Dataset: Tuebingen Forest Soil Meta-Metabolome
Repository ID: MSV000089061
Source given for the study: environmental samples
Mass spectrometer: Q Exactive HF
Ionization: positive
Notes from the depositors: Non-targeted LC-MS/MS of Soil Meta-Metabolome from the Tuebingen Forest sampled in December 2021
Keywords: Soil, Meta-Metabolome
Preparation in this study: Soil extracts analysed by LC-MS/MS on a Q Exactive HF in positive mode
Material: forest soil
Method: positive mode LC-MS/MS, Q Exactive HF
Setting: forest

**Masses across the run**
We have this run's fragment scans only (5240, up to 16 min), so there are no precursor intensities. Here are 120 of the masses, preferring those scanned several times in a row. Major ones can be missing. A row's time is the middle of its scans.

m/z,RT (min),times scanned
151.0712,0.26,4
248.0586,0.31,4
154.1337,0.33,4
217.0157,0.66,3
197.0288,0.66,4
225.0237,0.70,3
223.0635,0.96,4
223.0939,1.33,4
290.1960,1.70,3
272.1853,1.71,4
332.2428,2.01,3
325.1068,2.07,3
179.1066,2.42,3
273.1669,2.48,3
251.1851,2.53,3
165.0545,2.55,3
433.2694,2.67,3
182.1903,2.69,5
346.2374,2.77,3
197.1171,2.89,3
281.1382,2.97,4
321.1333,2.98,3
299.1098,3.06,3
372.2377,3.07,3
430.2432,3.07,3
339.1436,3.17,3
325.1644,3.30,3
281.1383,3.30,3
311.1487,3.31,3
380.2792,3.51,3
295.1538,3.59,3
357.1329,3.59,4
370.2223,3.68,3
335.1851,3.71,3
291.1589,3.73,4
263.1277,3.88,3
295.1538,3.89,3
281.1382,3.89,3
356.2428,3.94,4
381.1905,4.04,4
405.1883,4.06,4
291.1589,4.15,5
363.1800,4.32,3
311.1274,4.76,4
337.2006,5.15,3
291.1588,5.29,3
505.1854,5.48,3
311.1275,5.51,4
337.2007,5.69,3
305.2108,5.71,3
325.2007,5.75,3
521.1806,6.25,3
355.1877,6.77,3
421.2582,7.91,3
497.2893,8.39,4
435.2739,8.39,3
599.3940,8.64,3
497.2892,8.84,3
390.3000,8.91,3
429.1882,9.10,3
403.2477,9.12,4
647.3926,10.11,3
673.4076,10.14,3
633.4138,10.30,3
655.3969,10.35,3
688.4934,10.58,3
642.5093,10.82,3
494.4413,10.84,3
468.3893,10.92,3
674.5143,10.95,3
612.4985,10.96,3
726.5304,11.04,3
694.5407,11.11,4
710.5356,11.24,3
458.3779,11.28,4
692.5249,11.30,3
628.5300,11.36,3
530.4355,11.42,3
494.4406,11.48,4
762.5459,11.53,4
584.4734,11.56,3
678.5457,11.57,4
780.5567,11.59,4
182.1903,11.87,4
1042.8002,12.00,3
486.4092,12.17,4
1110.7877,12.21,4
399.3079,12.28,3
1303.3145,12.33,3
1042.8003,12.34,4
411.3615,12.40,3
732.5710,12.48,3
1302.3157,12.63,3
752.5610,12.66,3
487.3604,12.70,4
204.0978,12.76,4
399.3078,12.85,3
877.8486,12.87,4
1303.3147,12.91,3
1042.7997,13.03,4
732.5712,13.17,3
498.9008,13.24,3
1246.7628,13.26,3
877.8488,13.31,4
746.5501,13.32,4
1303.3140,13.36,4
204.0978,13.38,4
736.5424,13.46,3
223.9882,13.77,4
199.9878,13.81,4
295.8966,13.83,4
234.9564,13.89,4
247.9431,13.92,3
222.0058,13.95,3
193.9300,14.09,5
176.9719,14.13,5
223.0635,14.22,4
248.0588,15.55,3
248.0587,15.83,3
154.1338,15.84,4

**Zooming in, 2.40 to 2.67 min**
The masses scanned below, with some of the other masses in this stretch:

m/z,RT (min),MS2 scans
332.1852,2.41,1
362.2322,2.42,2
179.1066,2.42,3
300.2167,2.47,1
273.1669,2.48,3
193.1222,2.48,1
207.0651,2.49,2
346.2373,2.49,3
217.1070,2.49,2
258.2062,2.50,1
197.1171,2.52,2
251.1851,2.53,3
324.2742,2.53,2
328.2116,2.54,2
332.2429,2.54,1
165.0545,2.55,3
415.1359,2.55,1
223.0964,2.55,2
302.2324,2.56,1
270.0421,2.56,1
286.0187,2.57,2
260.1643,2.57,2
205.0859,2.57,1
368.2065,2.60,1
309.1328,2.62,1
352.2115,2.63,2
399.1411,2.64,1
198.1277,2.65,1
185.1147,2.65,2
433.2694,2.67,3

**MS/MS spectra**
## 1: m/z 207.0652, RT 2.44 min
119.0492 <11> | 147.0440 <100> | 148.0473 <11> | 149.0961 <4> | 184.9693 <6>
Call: Fragment formulas: 147.0440 C9H7O2+, 119.0492 C8H7O+. Ion C11H11O4+, likely [M+H]+ of C11H10O4; structure open. (p = 0.83)

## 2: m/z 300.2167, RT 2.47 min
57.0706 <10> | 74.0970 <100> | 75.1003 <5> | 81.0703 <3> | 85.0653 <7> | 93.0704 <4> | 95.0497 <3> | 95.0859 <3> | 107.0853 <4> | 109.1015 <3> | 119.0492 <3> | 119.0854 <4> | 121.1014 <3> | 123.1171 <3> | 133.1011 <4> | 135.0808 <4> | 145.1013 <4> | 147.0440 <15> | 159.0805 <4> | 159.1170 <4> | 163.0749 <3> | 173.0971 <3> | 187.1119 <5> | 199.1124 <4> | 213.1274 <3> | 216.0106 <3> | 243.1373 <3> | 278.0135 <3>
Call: Ion C16H30NO4+, likely [M+H]+ of C16H29NO4; structure open. (p = 0.73)

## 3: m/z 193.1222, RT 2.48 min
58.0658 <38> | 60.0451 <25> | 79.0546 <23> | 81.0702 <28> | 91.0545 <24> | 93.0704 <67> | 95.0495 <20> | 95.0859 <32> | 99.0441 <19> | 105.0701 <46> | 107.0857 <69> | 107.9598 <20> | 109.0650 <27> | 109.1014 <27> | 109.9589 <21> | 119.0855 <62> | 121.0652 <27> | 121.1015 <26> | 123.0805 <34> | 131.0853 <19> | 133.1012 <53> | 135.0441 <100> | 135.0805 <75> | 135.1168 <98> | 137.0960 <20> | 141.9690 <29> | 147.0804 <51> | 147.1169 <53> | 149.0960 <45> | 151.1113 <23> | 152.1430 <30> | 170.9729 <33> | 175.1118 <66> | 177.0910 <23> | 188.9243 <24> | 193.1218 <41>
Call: Fragment formulas: 135.0805 C9H11O+, 135.0441 C8H7O2+. Ion C12H17O2+, likely [M+H]+ of C12H16O2; structure open. (p = 0.84)

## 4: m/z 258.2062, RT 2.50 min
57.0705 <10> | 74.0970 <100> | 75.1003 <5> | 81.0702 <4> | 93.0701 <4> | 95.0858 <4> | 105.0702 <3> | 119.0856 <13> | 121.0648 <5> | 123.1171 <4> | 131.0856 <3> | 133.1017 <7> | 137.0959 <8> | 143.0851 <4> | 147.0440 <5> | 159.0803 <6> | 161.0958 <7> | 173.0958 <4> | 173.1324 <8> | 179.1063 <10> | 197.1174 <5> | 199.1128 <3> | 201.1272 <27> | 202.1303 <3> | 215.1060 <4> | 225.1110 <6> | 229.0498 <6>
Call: Assigned product ions: 137.0959 C9H13O+, 121.0648 C8H9O+, 119.0856 C9H11+, 57.0705 C4H9+. Ion formula probably C14H28NO3+. (p = 0.79)

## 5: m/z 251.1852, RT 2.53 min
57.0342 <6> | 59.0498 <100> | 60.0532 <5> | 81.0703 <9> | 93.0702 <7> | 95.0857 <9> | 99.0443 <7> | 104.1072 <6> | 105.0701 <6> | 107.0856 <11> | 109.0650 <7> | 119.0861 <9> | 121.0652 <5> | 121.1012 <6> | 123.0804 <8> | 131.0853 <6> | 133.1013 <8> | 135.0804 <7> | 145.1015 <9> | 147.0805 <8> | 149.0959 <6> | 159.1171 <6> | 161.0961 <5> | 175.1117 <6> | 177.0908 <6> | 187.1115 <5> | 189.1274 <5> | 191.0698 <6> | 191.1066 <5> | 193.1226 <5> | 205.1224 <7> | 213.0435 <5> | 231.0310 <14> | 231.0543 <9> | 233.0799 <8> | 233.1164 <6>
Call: Assigned ions: 119.0861 C9H11+, 107.0856 C8H11+, 95.0857 C7H11+, 59.0498 C3H7O+. Ion formula probably C12H27O5+. (p = 0.60).
Chance of each structure for C12H26O5 [M+H]+: Tetrapropylene glycol, CC(O)COC(C)COC(C)COC(C)CO: 20%; CC(O)COC(C)COCC(C)OCC(C)O: 13%; CCC(O)OC(C)COCC(C)OC(O)CC: 3%; not listed: 64%

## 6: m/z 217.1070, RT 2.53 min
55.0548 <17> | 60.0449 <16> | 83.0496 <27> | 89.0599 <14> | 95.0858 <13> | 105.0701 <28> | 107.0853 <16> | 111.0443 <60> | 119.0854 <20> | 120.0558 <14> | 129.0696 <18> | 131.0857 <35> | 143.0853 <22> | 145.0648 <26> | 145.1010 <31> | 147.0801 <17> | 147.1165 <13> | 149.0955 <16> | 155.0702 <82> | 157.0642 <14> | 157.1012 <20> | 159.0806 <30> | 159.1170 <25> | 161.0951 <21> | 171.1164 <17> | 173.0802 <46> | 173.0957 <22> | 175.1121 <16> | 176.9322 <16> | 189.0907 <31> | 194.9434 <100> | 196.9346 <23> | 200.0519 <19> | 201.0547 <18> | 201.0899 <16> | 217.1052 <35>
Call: Ion formula probably C10H17O5+. This scan alone may not settle the call.

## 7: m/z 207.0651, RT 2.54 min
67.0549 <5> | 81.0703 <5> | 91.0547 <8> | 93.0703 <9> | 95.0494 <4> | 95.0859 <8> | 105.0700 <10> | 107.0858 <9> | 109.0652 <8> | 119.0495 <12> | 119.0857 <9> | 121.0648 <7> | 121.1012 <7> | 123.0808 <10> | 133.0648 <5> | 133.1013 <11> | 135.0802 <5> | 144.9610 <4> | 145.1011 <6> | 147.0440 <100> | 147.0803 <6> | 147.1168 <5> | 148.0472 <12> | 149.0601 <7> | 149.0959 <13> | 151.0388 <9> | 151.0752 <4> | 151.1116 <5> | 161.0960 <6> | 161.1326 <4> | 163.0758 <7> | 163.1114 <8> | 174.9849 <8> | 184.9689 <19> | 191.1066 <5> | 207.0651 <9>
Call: Peaks explained: 147.0440 C9H7O2+, 119.0495 C8H7O+. Ion formula C11H11O4+; adduct and structure open. (p = 1.00)

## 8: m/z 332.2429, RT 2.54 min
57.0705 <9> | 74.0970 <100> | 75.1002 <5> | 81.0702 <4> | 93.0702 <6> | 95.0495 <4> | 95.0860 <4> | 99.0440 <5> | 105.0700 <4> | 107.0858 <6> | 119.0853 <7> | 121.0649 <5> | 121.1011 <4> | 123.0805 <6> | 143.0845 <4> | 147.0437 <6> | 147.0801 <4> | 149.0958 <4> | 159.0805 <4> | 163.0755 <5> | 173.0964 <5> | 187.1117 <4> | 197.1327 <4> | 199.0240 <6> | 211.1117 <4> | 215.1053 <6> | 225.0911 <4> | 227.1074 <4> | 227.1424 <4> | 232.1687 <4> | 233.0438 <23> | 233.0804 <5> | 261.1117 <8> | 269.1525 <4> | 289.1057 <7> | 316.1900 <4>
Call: Assigned product ions: 147.0437 C9H7O2+, 119.0853 C9H11+, 107.0858 C8H11+, 93.0702 C7H9+, 74.0970 C4H12N+, 57.0705 C4H9+. Ion formula probably C17H34NO5+. (p = 0.60)

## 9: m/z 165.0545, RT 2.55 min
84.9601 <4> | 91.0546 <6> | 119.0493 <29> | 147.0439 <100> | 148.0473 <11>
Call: Assigned product ions: 147.0439 C9H7O2+, 119.0493 C8H7O+, 91.0546 C7H7+. Ion formula C9H9O3+; adduct and structure open. (p = 1.00) Class: Cinnamic acids and derivatives.

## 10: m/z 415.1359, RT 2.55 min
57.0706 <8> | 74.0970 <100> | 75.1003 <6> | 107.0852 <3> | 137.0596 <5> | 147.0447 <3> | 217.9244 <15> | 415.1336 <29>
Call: Ion formula probably C20H24NaO8+. This ion alone may not settle the call. Some main peaks are unassigned, so the spectrum may be mixed.

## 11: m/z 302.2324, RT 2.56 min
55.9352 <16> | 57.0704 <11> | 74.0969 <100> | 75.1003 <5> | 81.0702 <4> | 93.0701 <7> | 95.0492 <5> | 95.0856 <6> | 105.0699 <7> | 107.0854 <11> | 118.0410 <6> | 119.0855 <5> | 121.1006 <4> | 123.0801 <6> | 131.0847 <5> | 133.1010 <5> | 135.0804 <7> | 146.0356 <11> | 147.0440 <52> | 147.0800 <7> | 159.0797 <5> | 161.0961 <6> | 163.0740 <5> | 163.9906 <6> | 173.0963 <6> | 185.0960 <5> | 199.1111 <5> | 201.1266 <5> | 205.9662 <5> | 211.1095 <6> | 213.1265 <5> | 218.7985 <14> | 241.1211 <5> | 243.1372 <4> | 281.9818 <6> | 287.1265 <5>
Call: Assigned ions: 135.0804 C9H11O+, 107.0854 C8H11+, 105.0699 C8H9+, 93.0701 C7H9+, 74.0969 C4H12N+, 57.0704 C4H9+. Ion formula probably C16H32NO4+. (p = 0.60)

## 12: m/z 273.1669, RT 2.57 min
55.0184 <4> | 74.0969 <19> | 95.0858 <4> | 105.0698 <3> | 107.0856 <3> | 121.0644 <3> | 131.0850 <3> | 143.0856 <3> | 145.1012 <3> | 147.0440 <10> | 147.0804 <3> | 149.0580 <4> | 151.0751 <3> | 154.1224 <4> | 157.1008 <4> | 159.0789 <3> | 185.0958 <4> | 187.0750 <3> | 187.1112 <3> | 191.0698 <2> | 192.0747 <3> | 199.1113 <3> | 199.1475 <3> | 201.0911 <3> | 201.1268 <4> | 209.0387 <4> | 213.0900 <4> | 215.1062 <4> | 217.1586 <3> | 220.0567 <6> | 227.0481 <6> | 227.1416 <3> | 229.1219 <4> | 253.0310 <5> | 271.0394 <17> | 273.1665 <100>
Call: Ion formula C12H26NaO5+; adduct and structure open. This ion alone may not settle the call.

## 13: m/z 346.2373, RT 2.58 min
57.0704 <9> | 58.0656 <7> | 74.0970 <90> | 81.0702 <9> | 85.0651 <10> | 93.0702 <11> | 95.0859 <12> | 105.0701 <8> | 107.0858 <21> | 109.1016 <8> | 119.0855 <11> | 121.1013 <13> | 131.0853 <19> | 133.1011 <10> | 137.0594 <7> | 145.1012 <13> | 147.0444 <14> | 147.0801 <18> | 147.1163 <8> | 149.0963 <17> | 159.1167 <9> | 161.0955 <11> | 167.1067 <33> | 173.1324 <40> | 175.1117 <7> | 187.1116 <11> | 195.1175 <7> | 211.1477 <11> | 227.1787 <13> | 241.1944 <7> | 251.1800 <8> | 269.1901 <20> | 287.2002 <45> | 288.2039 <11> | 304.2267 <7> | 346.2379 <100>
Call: Fragments: 287.2002 C19H27O2+, 167.1067 C10H15O2+, 74.0970 C4H12N+. Ion formula C21H32NO3+; adduct and structure open. (p = 0.99)

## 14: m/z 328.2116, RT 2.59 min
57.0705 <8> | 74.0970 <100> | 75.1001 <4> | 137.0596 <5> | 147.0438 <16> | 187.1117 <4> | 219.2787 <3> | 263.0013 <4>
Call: Fragment formulas: 147.0438 C9H7O2+, 137.0596 C8H9O2+, 57.0705 C4H9+. Ion formula probably C17H30NO5+. (p = 0.67)

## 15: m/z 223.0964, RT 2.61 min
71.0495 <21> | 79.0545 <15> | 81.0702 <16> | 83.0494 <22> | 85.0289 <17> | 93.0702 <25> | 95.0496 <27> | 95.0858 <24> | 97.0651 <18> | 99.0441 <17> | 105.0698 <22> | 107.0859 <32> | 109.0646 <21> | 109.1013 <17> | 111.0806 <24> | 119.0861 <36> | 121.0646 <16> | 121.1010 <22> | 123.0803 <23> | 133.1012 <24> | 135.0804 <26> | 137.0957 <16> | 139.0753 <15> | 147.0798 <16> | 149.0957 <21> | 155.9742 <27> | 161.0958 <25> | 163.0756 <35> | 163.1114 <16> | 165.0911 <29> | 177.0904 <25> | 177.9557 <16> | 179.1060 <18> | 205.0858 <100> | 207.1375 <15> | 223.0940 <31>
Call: Fragments: 205.0858 C12H13O3+, 163.0756 C10H11O2+, 119.0861 C9H11+. Ion formula C12H15O4+; adduct and structure open. (p = 0.95)

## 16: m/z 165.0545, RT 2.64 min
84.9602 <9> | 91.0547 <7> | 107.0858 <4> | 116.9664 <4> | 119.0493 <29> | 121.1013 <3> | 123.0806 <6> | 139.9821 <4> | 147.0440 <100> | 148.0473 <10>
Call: Assigned product ions: 147.0440 C9H7O2+, 119.0493 C8H7O+. Ion formula C9H9O3+; adduct and structure open. (p = 1.00)

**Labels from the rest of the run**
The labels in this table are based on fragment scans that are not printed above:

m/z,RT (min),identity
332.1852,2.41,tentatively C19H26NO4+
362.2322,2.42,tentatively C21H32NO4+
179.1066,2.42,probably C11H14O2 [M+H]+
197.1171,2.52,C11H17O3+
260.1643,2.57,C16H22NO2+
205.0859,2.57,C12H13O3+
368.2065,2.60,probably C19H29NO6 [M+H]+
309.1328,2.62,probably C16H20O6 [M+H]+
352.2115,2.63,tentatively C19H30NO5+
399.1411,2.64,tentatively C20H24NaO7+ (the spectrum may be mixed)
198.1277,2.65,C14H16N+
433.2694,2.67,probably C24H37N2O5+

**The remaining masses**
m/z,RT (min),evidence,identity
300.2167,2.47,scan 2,probably C16H29NO4 [M+H]+
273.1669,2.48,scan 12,probably C12H26NaO5+
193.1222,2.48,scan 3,probably C12H16O2 [M+H]+
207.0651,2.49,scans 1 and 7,probably C11H10O4 [M+H]+
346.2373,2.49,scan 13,C21H32NO3+
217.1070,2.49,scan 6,tentatively C10H17O5+
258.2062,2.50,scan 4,tentatively C14H28NO3+
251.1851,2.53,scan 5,tentatively C12H27O5+
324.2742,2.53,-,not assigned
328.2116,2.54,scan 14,tentatively C17H30NO5+
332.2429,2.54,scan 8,tentatively C17H34NO5+
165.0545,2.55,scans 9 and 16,C9H9O3+
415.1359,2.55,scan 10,tentatively C20H24NaO8+ (the spectrum may be mixed)
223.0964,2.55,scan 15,C12H15O4+
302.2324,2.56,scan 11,tentatively C16H32NO4+
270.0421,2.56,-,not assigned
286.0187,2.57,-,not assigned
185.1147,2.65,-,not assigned